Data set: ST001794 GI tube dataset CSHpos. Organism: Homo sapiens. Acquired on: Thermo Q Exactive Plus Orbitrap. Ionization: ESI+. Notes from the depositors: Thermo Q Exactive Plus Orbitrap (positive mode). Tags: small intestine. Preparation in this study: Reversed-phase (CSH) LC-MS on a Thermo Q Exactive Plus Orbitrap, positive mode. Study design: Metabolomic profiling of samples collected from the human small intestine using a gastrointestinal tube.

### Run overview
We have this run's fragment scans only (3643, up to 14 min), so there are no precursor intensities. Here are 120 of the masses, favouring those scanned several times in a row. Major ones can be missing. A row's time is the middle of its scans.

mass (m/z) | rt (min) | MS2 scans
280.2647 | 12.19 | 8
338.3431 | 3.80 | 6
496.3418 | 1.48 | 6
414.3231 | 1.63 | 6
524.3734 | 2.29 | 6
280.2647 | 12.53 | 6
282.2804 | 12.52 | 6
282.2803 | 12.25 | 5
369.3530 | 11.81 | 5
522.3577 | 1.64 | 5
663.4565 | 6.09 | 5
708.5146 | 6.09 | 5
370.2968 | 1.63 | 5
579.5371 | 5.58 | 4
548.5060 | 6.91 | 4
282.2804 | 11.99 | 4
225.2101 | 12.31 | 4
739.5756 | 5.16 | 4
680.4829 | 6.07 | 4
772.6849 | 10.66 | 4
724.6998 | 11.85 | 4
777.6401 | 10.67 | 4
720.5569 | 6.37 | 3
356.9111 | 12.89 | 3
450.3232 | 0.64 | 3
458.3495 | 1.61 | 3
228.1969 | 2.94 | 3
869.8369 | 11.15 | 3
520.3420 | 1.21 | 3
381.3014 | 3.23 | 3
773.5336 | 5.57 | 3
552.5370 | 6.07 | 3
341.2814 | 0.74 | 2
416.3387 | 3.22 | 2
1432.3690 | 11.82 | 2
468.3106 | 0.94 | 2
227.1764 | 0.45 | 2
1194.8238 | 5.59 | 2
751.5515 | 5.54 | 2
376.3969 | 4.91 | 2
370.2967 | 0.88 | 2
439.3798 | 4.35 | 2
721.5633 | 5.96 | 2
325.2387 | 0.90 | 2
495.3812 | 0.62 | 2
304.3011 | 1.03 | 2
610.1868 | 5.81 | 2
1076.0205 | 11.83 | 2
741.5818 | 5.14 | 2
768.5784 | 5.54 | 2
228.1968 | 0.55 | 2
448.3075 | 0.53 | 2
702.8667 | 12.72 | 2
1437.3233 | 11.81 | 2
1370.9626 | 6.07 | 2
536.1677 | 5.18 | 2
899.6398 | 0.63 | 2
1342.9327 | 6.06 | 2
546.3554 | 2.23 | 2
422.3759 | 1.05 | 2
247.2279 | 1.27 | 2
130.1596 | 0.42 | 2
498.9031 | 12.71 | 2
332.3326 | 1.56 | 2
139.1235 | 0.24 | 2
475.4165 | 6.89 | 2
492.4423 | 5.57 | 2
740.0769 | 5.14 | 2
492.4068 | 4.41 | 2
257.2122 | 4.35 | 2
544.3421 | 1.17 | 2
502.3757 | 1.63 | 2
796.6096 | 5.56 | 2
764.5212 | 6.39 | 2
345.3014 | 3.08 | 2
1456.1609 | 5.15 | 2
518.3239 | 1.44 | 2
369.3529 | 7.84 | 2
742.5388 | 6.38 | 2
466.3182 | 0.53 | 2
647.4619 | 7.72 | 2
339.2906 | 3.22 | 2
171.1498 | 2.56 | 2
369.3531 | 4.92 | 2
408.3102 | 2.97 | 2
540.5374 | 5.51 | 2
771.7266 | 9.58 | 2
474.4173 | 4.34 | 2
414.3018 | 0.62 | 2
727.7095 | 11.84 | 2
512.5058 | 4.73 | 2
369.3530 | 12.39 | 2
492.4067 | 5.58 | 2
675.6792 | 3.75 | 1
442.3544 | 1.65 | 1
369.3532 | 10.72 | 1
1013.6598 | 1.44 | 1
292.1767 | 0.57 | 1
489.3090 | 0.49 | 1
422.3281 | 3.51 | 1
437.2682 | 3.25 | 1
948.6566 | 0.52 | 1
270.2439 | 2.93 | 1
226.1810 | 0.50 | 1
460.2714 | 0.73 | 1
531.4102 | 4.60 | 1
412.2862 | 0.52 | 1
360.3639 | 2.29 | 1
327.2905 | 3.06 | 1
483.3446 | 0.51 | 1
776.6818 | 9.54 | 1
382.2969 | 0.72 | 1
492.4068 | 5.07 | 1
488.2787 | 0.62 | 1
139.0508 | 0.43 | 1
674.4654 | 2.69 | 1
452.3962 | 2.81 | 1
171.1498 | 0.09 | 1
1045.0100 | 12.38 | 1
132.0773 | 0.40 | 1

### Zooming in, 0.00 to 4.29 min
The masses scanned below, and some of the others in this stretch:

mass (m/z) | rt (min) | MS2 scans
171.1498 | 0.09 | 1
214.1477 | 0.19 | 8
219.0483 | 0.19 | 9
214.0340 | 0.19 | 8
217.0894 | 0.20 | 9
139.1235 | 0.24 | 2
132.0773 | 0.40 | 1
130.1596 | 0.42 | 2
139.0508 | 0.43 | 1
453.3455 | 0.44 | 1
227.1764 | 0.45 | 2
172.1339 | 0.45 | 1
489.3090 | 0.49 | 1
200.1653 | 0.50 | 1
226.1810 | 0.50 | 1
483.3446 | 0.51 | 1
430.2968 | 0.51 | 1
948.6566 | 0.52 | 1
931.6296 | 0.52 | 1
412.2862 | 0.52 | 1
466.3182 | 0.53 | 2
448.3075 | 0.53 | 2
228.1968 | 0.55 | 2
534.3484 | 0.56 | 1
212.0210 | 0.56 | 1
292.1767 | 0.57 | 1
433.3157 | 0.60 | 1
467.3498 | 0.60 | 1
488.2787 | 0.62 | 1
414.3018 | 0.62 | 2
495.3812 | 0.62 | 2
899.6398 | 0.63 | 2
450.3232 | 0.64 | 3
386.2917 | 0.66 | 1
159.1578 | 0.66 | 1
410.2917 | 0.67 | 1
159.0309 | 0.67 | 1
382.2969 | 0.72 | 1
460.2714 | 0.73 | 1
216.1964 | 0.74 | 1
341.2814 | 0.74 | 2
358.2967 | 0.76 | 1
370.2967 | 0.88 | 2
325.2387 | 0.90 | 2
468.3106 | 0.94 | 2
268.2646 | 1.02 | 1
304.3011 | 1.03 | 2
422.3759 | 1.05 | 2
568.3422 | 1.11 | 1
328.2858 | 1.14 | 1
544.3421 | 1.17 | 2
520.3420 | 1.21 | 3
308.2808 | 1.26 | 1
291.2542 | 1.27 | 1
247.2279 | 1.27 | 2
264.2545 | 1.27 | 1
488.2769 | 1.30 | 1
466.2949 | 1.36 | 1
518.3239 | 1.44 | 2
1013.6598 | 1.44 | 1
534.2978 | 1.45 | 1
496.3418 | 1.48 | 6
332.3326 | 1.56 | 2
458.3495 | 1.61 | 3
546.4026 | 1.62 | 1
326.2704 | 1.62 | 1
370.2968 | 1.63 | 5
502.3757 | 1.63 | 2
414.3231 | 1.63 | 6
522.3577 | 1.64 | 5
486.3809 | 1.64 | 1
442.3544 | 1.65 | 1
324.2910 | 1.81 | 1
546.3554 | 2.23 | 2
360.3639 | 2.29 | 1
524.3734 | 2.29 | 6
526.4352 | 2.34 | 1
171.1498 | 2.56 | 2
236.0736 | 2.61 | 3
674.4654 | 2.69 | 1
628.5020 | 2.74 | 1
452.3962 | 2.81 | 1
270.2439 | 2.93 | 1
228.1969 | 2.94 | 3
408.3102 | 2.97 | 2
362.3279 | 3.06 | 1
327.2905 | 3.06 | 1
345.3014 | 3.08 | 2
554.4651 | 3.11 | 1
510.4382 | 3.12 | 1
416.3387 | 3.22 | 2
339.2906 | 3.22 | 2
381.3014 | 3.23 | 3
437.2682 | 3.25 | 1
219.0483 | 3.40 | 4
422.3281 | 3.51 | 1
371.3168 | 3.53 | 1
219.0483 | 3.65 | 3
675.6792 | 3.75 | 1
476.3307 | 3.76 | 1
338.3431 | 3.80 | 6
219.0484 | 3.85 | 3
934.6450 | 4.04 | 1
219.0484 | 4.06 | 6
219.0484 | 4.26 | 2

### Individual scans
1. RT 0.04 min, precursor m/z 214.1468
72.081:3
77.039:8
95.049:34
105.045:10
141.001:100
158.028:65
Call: Formula: undetermined. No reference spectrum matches.

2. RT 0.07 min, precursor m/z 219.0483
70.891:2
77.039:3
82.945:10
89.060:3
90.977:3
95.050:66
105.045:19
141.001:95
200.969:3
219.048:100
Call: Likely Diphenylsulfone, O=S(=O)(c1ccccc1)c1ccccc1 (C12H10O2S, [M+H]+). Class: Benzene and substituted derivatives.
Annotated peaks:
  95.050 C6H7O+
  141.001 C6H5O2S+ (C6H6 lost)
  219.048 precursor
Ranked candidates for C12H10O2S [M+H]+:
  Diphenylsulfone, O=S(=O)(c1ccccc1)c1ccccc1: 0.89
  other: 0.11

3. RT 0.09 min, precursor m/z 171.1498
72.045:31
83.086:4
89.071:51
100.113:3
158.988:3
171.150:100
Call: [M+H]+ of C9H18N2O; a weak lead is 3-Cyclohexyl-1,1-dimethylurea, CN(C)C(=O)NC1CCCCC1 or something close to it.
Annotated peaks:
  72.045 C3H6NO+ (C6H13N lost)
  83.086 C6H11+ (C3H8N2O lost)
  89.071 C3H9N2O+ (C6H10 lost)
  100.113 C6H14N+ (C3H5NO lost)
  171.150 precursor
Ranked candidates for C9H18N2O [M+H]+:
  3-Cyclohexyl-1,1-dimethylurea, CN(C)C(=O)NC1CCCCC1: 0.33
  other: 0.67

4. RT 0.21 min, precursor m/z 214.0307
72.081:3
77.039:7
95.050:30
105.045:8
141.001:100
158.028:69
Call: Tentative formulas, best first: C7H13KNO2S+, score 0.19. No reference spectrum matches.

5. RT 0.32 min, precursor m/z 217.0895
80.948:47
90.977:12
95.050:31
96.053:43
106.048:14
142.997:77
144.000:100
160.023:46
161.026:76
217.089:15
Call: Losses from the precursor: C4H8 to 161.026. Low-mass fragments fit 95.050 C6H7O+. Formula: undetermined. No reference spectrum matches.

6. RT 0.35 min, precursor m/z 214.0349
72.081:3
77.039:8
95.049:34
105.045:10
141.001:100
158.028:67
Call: Formula: undetermined. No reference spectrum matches.

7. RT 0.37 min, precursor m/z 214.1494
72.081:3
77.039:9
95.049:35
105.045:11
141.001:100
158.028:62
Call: Formula: undetermined. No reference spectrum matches.

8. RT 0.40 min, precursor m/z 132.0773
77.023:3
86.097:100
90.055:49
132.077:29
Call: Composition C4H10N3O2+; not identified further. This scan alone may not settle the call. Some main peaks are unassigned, so the spectrum may be mixed.

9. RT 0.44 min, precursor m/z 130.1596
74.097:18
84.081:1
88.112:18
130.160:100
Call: Composition C8H20N+; not identified further. Class: Organonitrogen compounds.
Annotated peaks:
  74.097 C4H12N+ (C4H8 lost)
  88.112 C5H14N+ (C3H6 lost)
  130.160 precursor

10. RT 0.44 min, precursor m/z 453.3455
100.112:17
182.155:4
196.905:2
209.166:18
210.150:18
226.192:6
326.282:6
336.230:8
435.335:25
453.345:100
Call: Composition C24H45N4O4+; not identified further.
Annotated peaks:
  100.112 C6H14N+
  182.155 C11H20NO+
  209.166 C12H21N2O+
  210.150 C12H20NO2+
  226.192 C12H24N3O+
  326.282 C18H36N3O2+
  336.230 C18H30N3O3+
  435.335 C24H43N4O3+ (H2O lost)
  453.345 precursor

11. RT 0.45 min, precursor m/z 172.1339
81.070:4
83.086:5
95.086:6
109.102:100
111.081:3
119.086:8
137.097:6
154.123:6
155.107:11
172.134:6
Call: Composition C9H18NO2+; not identified further.
Annotated peaks:
  83.086 C6H11+ (C3H7NO2 lost)
  95.086 C7H11+ (C2H7NO2 lost)
  109.102 C8H13+ (CH5NO2 lost)
  119.086 C9H11+ (2 H2O + NH3 lost)
  137.097 C9H13O+ (H2O + NH3 lost)
  154.123 C9H16NO+ (H2O lost)
  155.107 C9H15O2+ (NH3 lost)
  172.134 precursor

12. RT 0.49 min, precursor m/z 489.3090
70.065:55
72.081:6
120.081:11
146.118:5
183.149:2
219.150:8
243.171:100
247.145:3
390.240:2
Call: Composition C26H41N4O5+; not identified further.
Annotated peaks:
  70.065 C4H8N+
  72.081 C4H10N+
  120.081 C8H10N+
  146.118 C7H16NO2+
  219.150 C13H19N2O+
  243.171 C12H23N2O3+

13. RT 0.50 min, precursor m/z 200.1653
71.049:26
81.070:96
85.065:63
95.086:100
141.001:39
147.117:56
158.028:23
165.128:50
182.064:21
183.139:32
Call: Composition C11H22NO2+; not identified further.
Annotated peaks:
  71.049 C4H7O+
  81.070 C6H9+
  85.065 C5H9O+
  95.086 C7H11+
  147.117 C11H15+ (2 H2O + NH3 lost)
  165.128 C11H17O+ (H2O + NH3 lost)
  183.139 C11H19O2+ (NH3 lost)

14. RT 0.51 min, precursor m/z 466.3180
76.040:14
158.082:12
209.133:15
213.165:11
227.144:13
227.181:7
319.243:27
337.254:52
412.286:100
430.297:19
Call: glycocholic acid, C26H43NO6, [M+H]+, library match (level 2). SMILES CC(CCC(=O)NCC(=O)O)C1CCC2C3C(O)CC4CC(O)CCC4(C)C3CC(O)C12C.
Annotated peaks:
  76.040 C2H6NO2+
  158.082 C7H12NO3+
  209.133 C16H17+
  213.165 C16H21+
  227.144 C16H19O+
  227.181 C17H23+
  319.243 C24H31+
  337.254 C24H33O+
  412.286 C26H38NO3+ (3 H2O lost)
  430.297 C26H40NO4+ (2 H2O lost)

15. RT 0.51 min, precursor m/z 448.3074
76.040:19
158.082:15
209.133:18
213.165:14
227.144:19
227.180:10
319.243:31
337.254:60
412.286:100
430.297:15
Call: Elutes with scan 14, and the two masses fit one molecule, C26H43NO6, as [M+H]+ there and [M+H-H2O]+ here. So this ion is probably C26H42NO5+.
Annotated peaks:
  76.040 C2H6NO2+
  158.082 C7H12NO3+
  209.133 C16H17+
  213.165 C16H21+
  227.144 C16H19O+
  227.180 C17H23+
  319.243 C24H31+
  337.254 C24H33O+
  412.286 C26H38NO3+ (2 H2O lost)
  430.297 C26H40NO4+ (H2O lost)

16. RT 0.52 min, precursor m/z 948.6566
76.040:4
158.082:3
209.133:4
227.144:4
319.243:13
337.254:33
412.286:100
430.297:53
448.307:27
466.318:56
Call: Comes out with scan 14, and together they fit one molecule, C26H43NO6, as [M+H]+ there and [2M+NH4]+ here. Tentatively glycocholic acid, CC(CCC(=O)NCC(=O)O)C1CCC2C3C(O)CC4CC(O)CCC4(C)C3CC(O)C12C (C26H43NO6, [2M+NH4]+). This ion alone may not settle the call.
Annotated peaks:
  227.144 C16H19O+
  319.243 C24H31+
  337.254 C24H33O+
  412.286 C26H38NO3+
  430.297 C26H40NO4+
  448.307 C26H42NO5+
  466.318 C26H44NO6+

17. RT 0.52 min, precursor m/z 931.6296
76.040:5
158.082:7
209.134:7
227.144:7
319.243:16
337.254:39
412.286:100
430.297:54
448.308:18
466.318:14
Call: Appears at about the same time as scan 14, and together they fit one molecule, C26H43NO6, as [M+H]+ there and [2M+H]+ here. The ion is then C52H87N2O12+.
Annotated peaks:
  76.040 C2H6NO2+
  158.082 C7H12NO3+
  209.134 C16H17+
  227.144 C16H19O+
  319.243 C24H31+
  337.254 C24H33O+
  412.286 C26H38NO3+
  430.297 C26H40NO4+
  448.308 C26H42NO5+
  466.318 C26H44NO6+

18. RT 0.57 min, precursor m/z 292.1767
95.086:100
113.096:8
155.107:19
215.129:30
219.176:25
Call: Ion C13H26NO6+, likely [M+NH4]+ of C13H22O6; structure open.
Annotated peaks:
  95.086 C7H11+
  113.096 C7H13O+
  155.107 C9H15O2+
  215.129 C11H19O4+ (C2H7NO2 lost)

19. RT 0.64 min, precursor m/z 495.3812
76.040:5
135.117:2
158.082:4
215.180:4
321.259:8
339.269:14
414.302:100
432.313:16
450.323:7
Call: Ion C28H51N2O5+, likely [M+NH4]+ of C28H47NO5; structure open.
Annotated peaks:
  76.040 C2H6NO2+
  414.302 C26H40NO3+
  432.313 C26H42NO4+
  450.323 C26H44NO5+ (C2H7N lost)
Ranked candidates for C28H47NO5 [M+NH4]+:
  CCOC(=O)CNC(=O)CCC(C)C1CCC2C3CCC4CC(O)CCC4(C)C3CC(O)C12C: 0.06
  CCOC(=O)CNC(=O)CCC(C)C1CCC2C3C(O)CC4CC(O)CCC4(C)C3CCC12C: 0.06
  CCOC1CCC2(C)C(C1)CC(O)C1C2CCC2(C)C(C(C)CCC(=O)NCC(=O)O)CCC12 (in silico): 0.03
  other: 0.85

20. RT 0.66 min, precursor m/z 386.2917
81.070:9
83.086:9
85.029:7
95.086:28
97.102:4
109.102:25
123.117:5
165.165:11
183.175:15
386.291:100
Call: Composition C21H40NO5+; not identified further.
Annotated peaks:
  81.070 C6H9+
  83.086 C6H11+
  85.029 C4H5O2+
  95.086 C7H11+
  97.102 C7H13+
  109.102 C8H13+
  123.117 C9H15+
  165.165 C12H21+
  183.175 C12H23O+
  386.291 precursor

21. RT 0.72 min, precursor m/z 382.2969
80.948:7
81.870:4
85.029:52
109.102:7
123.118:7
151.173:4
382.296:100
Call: Composition C22H40NO4+; not identified further. Class: Fatty Acyls.
Annotated peaks:
  85.029 C4H5O2+
  109.102 C8H13+
  123.118 C9H15+
  382.296 precursor

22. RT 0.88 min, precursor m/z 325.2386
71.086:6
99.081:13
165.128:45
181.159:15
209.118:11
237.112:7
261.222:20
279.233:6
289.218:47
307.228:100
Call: Ion C19H33O4+, likely [M+H]+ of C19H32O4; structure open.
Annotated peaks:
  71.086 C5H11+
  99.081 C6H11O+
  165.128 C11H17O+
  181.159 C12H21O+
  209.118 C12H17O3+
  261.222 C18H29O+ (CH2O2 + H2O lost)
  279.233 C18H31O2+ (CH2O2 lost)
  289.218 C19H29O2+ (2 H2O lost)
  307.228 C19H31O3+ (H2O lost)

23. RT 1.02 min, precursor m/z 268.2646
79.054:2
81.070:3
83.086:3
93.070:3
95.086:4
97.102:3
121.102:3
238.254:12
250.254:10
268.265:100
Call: Composition C17H34NO+; not identified further.
Annotated peaks:
  79.054 C6H7+
  81.070 C6H9+
  83.086 C6H11+
  93.070 C7H9+
  95.086 C7H11+
  97.102 C7H13+
  121.102 C9H13+
  238.254 C16H32N+ (CH2O lost)
  250.254 C17H32N+ (H2O lost)
  268.265 precursor

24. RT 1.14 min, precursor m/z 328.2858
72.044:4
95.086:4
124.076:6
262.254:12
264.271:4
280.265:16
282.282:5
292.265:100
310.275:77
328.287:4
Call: Ion C19H38NO3+, likely [M+H]+ of C19H37NO3; structure open.
Annotated peaks:
  95.086 C7H11+
  124.076 C7H10NO+
  262.254 C18H32N+
  280.265 C18H34NO+ (CH4O2 lost)
  292.265 C19H34NO+ (2 H2O lost)
  310.275 C19H36NO2+ (H2O lost)
  328.287 precursor

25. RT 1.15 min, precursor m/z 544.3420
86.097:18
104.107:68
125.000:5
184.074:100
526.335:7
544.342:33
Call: lysophosphatidylcholine; LPC 20:4; C28H50NO7P; [M+H]+. The chain is known only by its carbons and double bonds.
Annotated peaks:
  86.097 C5H12N+
  104.107 C5H14NO+
  125.000 C2H6O4P+
  184.074 C5H15NO4P+
  544.342 precursor

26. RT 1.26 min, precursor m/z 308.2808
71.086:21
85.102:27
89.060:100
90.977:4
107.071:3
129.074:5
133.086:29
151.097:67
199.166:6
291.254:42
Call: Ion C16H38NO4+, likely [M+NH4]+ of C16H34O4; structure open.
Annotated peaks:
  71.086 C5H11+
  85.102 C6H13+
  151.097 C6H15O4+
  291.254 C16H35O4+ (NH3 lost)
Ranked candidates for C16H34O4 [M+NH4]+:
  2-[2-(2-decoxyethoxy)ethoxy]ethanol, CCCCCCCCCCOCCOCCOCCO: 0.49
  2-[2-[2-(8-methylnonoxy)ethoxy]ethoxy]ethanol, CC(C)CCCCCCCOCCOCCOCCO: 0.14
  2-[2-[2-(3-methylnonoxy)ethoxy]ethoxy]ethanol, CCCCCCC(C)CCOCCOCCOCCO: 0.06
  2-[2-[2-(7-methylnonoxy)ethoxy]ethoxy]ethanol, CCC(C)CCCCCCOCCOCCOCCO: 0.04
  other: 0.27

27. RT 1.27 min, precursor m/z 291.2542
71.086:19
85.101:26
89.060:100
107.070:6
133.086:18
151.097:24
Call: Elutes with scan 26, and the two masses fit one molecule, C16H34O4, as [M+NH4]+ there and [M+H]+ here. So this ion is probably C16H35O4+.
Annotated peaks:
  71.086 C5H11+
  85.101 C6H13+
  107.070 C4H11O3+
  151.097 C6H15O4+

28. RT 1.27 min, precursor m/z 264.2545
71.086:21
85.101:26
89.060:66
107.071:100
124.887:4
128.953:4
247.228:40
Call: Ion C14H34NO3+, likely [M+NH4]+ of C14H30O3; structure open.
Annotated peaks:
  71.086 C5H11+
  85.101 C6H13+
  107.071 C4H11O3+
  247.228 C14H31O3+ (NH3 lost)
Ranked candidates for C14H30O3 [M+NH4]+:
  2-(2-decoxyethoxy)ethanol, CCCCCCCCCCOCCOCCO: 0.42
  2-[2-(8-methylnonoxy)ethoxy]ethanol, CC(C)CCCCCCCOCCOCCO: 0.05
  2-[2-(3-methylnonoxy)ethoxy]ethanol, CCCCCCC(C)CCOCCOCCO: 0.04
  2-[2-(7-methylnonoxy)ethoxy]ethanol, CCC(C)CCCCCCOCCOCCO: 0.03
  other: 0.46

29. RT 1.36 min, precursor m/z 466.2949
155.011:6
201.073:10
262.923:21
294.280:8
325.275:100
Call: Lipid: LPE 17:1 (C22H44NO7P, [M+H]+).
Annotated peaks:
  155.011 C3H8O5P+
  294.280 C19H36NO+
  325.275 C20H37O3+

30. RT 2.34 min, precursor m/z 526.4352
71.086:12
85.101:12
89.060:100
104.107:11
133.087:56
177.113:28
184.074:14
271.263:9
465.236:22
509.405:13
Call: Ion C27H60NO8+, likely [M+NH4]+ of C27H56O8; structure open.
Annotated peaks:
  71.086 C5H11+
  85.101 C6H13+
  271.263 C17H35O2+
  509.405 C27H57O8+ (NH3 lost)
Ranked candidates for C27H56O8 [M+NH4]+:
  CCCCCCCCCCCCCOCCOCCOCCOCCOCCOCCOCCO: 0.19
  CCCCCCCCCCCC(C)OCCOCCOCCOCCOCCOCCOCCO (in silico): 0.10
  other: 0.71

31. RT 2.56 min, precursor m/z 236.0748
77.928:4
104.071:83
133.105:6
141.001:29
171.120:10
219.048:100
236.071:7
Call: Composition C12H14NO2S+; not identified further. This ion alone may not settle the call.
Annotated peaks:
  141.001 C6H5O2S+ (C6H9N lost)
  219.048 C12H11O2S+ (NH3 lost)

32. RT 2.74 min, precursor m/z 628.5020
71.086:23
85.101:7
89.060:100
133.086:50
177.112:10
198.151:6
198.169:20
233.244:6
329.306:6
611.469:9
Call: Ion C32H70NO10+, likely [M+NH4]+ of C32H66O10; structure open.
Annotated peaks:
  71.086 C5H11+
  85.101 C6H13+
  89.060 C4H9O2+
  133.086 C6H13O3+
  177.112 C8H17O4+
  329.306 C20H41O3+
Ranked candidates for C32H66O10 [M+NH4]+:
  CCCCCCCCCCCCCCOCCOCCOCCOCCOCCOCCOCCOCCOCCO: 0.50
  other: 0.50

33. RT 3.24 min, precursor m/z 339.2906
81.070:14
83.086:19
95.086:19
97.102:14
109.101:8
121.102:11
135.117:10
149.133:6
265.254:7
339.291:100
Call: Composition C21H39O3+; not identified further. Possibly formed in the source.
Annotated peaks:
  81.070 C6H9+
  83.086 C6H11+
  95.086 C7H11+
  97.102 C7H13+
  109.101 C8H13+
  121.102 C9H13+
  135.117 C10H15+
  149.133 C11H17+
  265.254 C18H33O+ (C3H6O2 lost)
  339.291 precursor

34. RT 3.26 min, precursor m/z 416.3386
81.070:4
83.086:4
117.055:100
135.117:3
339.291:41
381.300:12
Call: Tentative composition C23H46NO5+.
Annotated peaks:
  117.055 C5H9O3+
  339.291 C21H39O3+ (C2H7NO2 lost)

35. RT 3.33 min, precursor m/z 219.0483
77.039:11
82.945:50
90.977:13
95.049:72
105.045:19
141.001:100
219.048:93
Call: Best structure, with high confidence: Diphenylsulfone, O=S(=O)(c1ccccc1)c1ccccc1 (C12H10O2S, [M+H]+).
Annotated peaks:
  77.039 C6H5+ phenyl
  95.049 C6H7O+
  141.001 C6H5O2S+ (C6H6 lost)
  219.048 precursor
Ranked candidates for C12H10O2S [M+H]+:
  Diphenylsulfone, O=S(=O)(c1ccccc1)c1ccccc1: 0.91
  other: 0.09

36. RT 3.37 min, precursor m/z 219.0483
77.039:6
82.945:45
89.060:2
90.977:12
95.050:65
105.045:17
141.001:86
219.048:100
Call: Best structure, with high confidence: Diphenylsulfone, O=S(=O)(c1ccccc1)c1ccccc1 (C12H10O2S, [M+H]+). Class: Benzene and substituted derivatives.
Annotated peaks:
  77.039 C6H5+ phenyl
  95.050 C6H7O+
  141.001 C6H5O2S+ (C6H6 lost)
  219.048 precursor
Ranked candidates for C12H10O2S [M+H]+:
  Diphenylsulfone, O=S(=O)(c1ccccc1)c1ccccc1: 0.91
  other: 0.09

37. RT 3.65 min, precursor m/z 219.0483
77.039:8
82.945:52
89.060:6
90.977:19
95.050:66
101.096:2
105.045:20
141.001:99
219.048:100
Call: Best structure, with high confidence: Diphenylsulfone, O=S(=O)(c1ccccc1)c1ccccc1 (C12H10O2S, [M+H]+).
Annotated peaks:
  77.039 C6H5+ phenyl
  95.050 C6H7O+
  141.001 C6H5O2S+ (C6H6 lost)
  219.048 precursor
Ranked candidates for C12H10O2S [M+H]+:
  Diphenylsulfone, O=S(=O)(c1ccccc1)c1ccccc1: 0.91
  other: 0.09

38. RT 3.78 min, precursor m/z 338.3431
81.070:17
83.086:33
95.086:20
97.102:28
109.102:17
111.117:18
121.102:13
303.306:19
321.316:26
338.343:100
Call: Composition C22H44NO+; not identified further. Possibly formed in the source.
Annotated peaks:
  81.070 C6H9+
  83.086 C6H11+
  95.086 C7H11+
  97.102 C7H13+
  109.102 C8H13+
  111.117 C8H15+
  121.102 C9H13+
  303.306 C22H39+ (H2O + NH3 lost)
  321.316 C22H41O+ (NH3 lost)
  338.343 precursor

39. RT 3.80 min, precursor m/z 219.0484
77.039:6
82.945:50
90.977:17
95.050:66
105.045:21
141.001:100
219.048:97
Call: Best structure, with high confidence: Diphenylsulfone, O=S(=O)(c1ccccc1)c1ccccc1 (C12H10O2S, [M+H]+). Class: Benzene and substituted derivatives.
Annotated peaks:
  77.039 C6H5+ phenyl
  95.050 C6H7O+
  141.001 C6H5O2S+ (C6H6 lost)
  219.048 precursor
Ranked candidates for C12H10O2S [M+H]+:
  Diphenylsulfone, O=S(=O)(c1ccccc1)c1ccccc1: 0.91
  other: 0.09

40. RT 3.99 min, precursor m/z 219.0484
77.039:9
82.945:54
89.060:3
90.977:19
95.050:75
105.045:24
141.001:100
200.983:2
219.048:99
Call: Best structure, with high confidence: Diphenylsulfone, O=S(=O)(c1ccccc1)c1ccccc1 (C12H10O2S, [M+H]+).
Annotated peaks:
  77.039 C6H5+ phenyl
  95.050 C6H7O+
  141.001 C6H5O2S+ (C6H6 lost)
  219.048 precursor
Ranked candidates for C12H10O2S [M+H]+:
  Diphenylsulfone, O=S(=O)(c1ccccc1)c1ccccc1: 0.91
  other: 0.09

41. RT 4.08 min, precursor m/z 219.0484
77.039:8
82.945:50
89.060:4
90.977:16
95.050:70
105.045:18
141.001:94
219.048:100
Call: Best structure, with high confidence: Diphenylsulfone, O=S(=O)(c1ccccc1)c1ccccc1 (C12H10O2S, [M+H]+).
Annotated peaks:
  77.039 C6H5+ phenyl
  95.050 C6H7O+
  141.001 C6H5O2S+ (C6H6 lost)
  219.048 precursor
Ranked candidates for C12H10O2S [M+H]+:
  Diphenylsulfone, O=S(=O)(c1ccccc1)c1ccccc1: 0.91
  other: 0.09

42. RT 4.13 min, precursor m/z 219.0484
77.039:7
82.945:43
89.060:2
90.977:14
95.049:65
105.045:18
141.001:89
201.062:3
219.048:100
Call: Best structure, with high confidence: Diphenylsulfone, O=S(=O)(c1ccccc1)c1ccccc1 (C12H10O2S, [M+H]+).
Annotated peaks:
  77.039 C6H5+ phenyl
  95.049 C6H7O+
  141.001 C6H5O2S+ (C6H6 lost)
  219.048 precursor
Ranked candidates for C12H10O2S [M+H]+:
  Diphenylsulfone, O=S(=O)(c1ccccc1)c1ccccc1: 0.91
  other: 0.09

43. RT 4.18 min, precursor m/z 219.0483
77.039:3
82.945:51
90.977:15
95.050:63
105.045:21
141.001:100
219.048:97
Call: Best structure, with high confidence: Diphenylsulfone, O=S(=O)(c1ccccc1)c1ccccc1 (C12H10O2S, [M+H]+).
Annotated peaks:
  95.050 C6H7O+
  141.001 C6H5O2S+ (C6H6 lost)
  219.048 precursor
Ranked candidates for C12H10O2S [M+H]+:
  Diphenylsulfone, O=S(=O)(c1ccccc1)c1ccccc1: 0.91
  other: 0.09

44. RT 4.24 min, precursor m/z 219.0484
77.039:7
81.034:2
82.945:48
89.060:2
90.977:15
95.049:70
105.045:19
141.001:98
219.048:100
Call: Best structure, with high confidence: Diphenylsulfone, O=S(=O)(c1ccccc1)c1ccccc1 (C12H10O2S, [M+H]+).
Annotated peaks:
  77.039 C6H5+ phenyl
  95.049 C6H7O+
  141.001 C6H5O2S+ (C6H6 lost)
  219.048 precursor
Ranked candidates for C12H10O2S [M+H]+:
  Diphenylsulfone, O=S(=O)(c1ccccc1)c1ccccc1: 0.91
  other: 0.09

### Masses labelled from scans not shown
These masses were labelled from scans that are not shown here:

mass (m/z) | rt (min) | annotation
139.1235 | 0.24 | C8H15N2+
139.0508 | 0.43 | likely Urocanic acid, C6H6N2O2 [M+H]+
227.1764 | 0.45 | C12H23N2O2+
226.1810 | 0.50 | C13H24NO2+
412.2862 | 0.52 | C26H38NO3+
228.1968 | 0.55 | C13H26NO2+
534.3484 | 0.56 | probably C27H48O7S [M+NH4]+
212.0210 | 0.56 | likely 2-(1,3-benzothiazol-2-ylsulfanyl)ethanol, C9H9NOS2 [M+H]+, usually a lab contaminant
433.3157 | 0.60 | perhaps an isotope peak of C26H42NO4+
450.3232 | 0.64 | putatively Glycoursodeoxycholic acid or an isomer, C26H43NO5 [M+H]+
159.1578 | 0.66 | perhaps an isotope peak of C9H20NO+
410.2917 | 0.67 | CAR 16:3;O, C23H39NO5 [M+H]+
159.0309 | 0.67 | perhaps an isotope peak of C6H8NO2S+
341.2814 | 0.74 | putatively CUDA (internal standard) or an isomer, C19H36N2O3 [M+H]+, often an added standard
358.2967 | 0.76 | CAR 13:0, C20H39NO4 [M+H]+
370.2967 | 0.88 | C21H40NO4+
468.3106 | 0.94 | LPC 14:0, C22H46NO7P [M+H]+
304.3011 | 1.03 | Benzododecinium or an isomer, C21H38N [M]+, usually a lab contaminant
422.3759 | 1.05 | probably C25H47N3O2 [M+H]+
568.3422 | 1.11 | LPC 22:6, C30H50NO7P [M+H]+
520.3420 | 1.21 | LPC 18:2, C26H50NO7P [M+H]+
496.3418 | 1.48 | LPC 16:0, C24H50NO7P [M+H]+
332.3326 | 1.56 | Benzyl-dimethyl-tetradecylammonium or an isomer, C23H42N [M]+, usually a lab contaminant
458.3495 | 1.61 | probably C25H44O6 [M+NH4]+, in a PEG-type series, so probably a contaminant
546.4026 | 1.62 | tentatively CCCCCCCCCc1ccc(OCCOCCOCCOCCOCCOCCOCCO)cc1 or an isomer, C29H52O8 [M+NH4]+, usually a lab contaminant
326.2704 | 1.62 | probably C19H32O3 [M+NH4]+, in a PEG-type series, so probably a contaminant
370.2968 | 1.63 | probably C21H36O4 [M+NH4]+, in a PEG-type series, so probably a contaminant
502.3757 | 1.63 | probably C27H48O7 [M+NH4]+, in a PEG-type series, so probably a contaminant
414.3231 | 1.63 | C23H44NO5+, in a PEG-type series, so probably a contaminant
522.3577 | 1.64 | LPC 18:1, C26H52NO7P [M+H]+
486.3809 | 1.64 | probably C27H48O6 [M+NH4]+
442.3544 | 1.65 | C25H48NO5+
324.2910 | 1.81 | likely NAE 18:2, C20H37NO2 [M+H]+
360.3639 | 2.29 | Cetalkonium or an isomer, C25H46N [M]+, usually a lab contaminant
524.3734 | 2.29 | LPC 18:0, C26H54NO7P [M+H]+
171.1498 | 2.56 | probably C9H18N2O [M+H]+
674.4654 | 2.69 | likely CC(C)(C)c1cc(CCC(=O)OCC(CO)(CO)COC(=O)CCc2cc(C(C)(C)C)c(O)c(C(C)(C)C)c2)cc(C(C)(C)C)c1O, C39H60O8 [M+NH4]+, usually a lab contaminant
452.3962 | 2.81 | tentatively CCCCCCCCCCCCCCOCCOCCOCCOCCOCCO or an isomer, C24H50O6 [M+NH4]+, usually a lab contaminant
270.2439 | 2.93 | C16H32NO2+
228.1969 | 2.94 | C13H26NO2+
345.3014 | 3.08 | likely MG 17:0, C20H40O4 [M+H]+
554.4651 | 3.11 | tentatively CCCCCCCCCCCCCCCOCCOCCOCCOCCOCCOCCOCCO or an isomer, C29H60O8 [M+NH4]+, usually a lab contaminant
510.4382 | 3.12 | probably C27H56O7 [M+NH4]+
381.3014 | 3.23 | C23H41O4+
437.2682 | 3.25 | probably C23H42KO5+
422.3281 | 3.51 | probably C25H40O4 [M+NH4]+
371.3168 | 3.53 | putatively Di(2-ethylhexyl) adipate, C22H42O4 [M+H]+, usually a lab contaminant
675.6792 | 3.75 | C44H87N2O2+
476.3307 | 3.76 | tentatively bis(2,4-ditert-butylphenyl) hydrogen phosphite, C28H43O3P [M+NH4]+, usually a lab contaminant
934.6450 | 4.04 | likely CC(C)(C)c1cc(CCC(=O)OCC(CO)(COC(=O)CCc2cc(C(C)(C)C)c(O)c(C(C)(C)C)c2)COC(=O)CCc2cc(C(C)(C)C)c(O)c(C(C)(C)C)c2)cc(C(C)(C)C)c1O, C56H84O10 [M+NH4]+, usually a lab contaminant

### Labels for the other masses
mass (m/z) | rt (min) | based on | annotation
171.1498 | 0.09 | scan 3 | tentatively 3-Cyclohexyl-1,1-dimethylurea or an isomer, C9H18N2O [M+H]+
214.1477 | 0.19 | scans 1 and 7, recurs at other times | unlabelled (perhaps background, or a peak's tail)
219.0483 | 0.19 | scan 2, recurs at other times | likely Diphenylsulfone, C12H10O2S [M+H]+, usually a lab contaminant (perhaps background, or a peak's tail)
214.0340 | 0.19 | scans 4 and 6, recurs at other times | unlabelled (perhaps background, or a peak's tail)
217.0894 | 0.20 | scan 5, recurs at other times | unlabelled (perhaps background, or a peak's tail)
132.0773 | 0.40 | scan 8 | probably C4H10N3O2+ (the spectrum may be mixed)
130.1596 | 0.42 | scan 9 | C8H20N+
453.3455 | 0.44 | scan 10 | C24H45N4O4+
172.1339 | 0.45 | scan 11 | C9H18NO2+
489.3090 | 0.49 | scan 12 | C26H41N4O5+
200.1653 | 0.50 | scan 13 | C11H22NO2+
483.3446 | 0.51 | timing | probably [M+NH4]+ of the molecule that gives 466.3182 (putatively glycocholic acid)
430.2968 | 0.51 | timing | probably [M+H-2H2O]+ of the molecule that gives 466.3182 (putatively glycocholic acid)
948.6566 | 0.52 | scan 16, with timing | probably [2M+NH4]+ of the molecule that gives 466.3182 (putatively glycocholic acid)
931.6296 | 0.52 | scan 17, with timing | probably [2M+H]+ of the molecule that gives 466.3182 (putatively glycocholic acid)
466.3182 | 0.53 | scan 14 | putatively glycocholic acid, C26H43NO6 [M+H]+
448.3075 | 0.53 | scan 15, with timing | probably [M+H-H2O]+ of the molecule that gives 466.3182 (putatively glycocholic acid)
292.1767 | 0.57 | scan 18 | probably C13H22O6 [M+NH4]+
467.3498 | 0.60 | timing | probably [M+NH4]+ of the molecule that gives 450.3232 (putatively Glycoursodeoxycholic acid or an isomer)
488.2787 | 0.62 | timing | probably [M+K]+ of the molecule that gives 450.3232 (putatively Glycoursodeoxycholic acid or an isomer)
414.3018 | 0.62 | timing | probably [M+H-2H2O]+ of the molecule that gives 450.3232 (putatively Glycoursodeoxycholic acid or an isomer)
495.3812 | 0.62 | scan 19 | probably C28H47NO5 [M+NH4]+
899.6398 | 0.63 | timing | probably [2M+H]+ of the molecule that gives 450.3232 (putatively Glycoursodeoxycholic acid or an isomer)
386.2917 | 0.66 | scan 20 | C21H40NO5+
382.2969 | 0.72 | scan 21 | C22H40NO4+
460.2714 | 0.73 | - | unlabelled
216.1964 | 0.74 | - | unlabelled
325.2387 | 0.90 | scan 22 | probably C19H32O4 [M+H]+
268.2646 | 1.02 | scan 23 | C17H34NO+
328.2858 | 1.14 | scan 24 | probably C19H37NO3 [M+H]+
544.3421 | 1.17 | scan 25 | LPC 20:4, C28H50NO7P [M+H]+
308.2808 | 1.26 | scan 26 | probably C16H34O4 [M+NH4]+
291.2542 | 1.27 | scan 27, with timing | probably [M+H]+ of the molecule that gives 308.2808 (C16H34O4)
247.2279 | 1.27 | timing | probably [M+H]+ of the molecule that gives 264.2545 (C14H30O3)
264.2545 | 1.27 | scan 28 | probably C14H30O3 [M+NH4]+
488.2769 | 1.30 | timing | probably [M+Na]+ of the molecule that gives 466.2949 (LPE 17:1)
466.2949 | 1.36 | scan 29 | LPE 17:1, C22H44NO7P [M+H]+
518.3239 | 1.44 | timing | probably [M+Na]+ of the molecule that gives 496.3418 (LPC 16:0)
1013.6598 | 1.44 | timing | probably [2M+Na]+ of the molecule that gives 496.3418 (LPC 16:0)
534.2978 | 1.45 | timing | probably [M+K]+ of the molecule that gives 496.3418 (LPC 16:0)
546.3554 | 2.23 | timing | probably [M+Na]+ of the molecule that gives 524.3734 (LPC 18:0)
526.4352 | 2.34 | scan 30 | probably C27H56O8 [M+NH4]+
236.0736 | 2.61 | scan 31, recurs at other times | probably C12H14NO2S+ (perhaps background, or a peak's tail)
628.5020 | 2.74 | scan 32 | probably C32H66O10 [M+NH4]+
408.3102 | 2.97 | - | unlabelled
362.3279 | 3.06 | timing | probably [M+NH4]+ of the molecule that gives 345.3014 (likely MG 17:0)
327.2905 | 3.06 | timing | probably [M+H-H2O]+ of the molecule that gives 345.3014 (likely MG 17:0)
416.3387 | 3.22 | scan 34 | tentatively C23H46NO5+
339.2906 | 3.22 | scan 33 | C21H39O3+
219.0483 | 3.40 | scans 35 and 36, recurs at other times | Diphenylsulfone, C12H10O2S [M+H]+, usually a lab contaminant (perhaps background, or a peak's tail)
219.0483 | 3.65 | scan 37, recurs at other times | Diphenylsulfone, C12H10O2S [M+H]+, usually a lab contaminant (perhaps background, or a peak's tail)
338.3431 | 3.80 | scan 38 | C22H44NO+
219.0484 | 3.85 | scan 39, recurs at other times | Diphenylsulfone, C12H10O2S [M+H]+, usually a lab contaminant (perhaps background, or a peak's tail)
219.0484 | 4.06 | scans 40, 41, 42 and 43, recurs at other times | Diphenylsulfone, C12H10O2S [M+H]+, usually a lab contaminant (perhaps background, or a peak's tail)
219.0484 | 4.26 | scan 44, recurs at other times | Diphenylsulfone, C12H10O2S [M+H]+, usually a lab contaminant (perhaps background, or a peak's tail)

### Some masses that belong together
- At 0.53 min, 6 masses probably come from one molecule, putatively glycocholic acid (C26H43NO6): 466.3182 [M+H]+, 483.3446 [M+NH4]+, 448.3075 [M+H-H2O]+, 430.2968 [M+H-2H2O]+, 931.6296 [2M+H]+ and 948.6566 [2M+NH4]+.
- At 0.64 min, 5 masses probably come from one molecule, putatively Glycoursodeoxycholic acid or an isomer (C26H43NO5): 450.3232 [M+H]+, 467.3498 [M+NH4]+, 488.2787 [M+K]+, 414.3018 [M+H-2H2O]+ and 899.6398 [2M+H]+.
- At 1.26 min, 2 masses probably come from one molecule, C16H34O4: 308.2808 [M+NH4]+ and 291.2542 [M+H]+.
- At 1.27 min, 2 masses probably come from one molecule, C14H30O3: 264.2545 [M+NH4]+ and 247.2279 [M+H]+.
- At 1.36 min, 2 masses probably come from one molecule, LPE 17:1 (C22H44NO7P): 466.2949 [M+H]+ and 488.2769 [M+Na]+.
- At 1.48 min, 4 masses probably come from one molecule, LPC 16:0 (C24H50NO7P): 496.3418 [M+H]+, 518.3239 [M+Na]+, 534.2978 [M+K]+ and 1013.6598 [2M+Na]+.
- At 2.29 min, 2 masses probably come from one molecule, LPC 18:0 (C26H54NO7P): 524.3734 [M+H]+ and 546.3554 [M+Na]+.
- At 3.08 min, 3 masses probably come from one molecule, likely MG 17:0 (C20H40O4): 345.3014 [M+H]+, 362.3279 [M+NH4]+ and 327.2905 [M+H-H2O]+.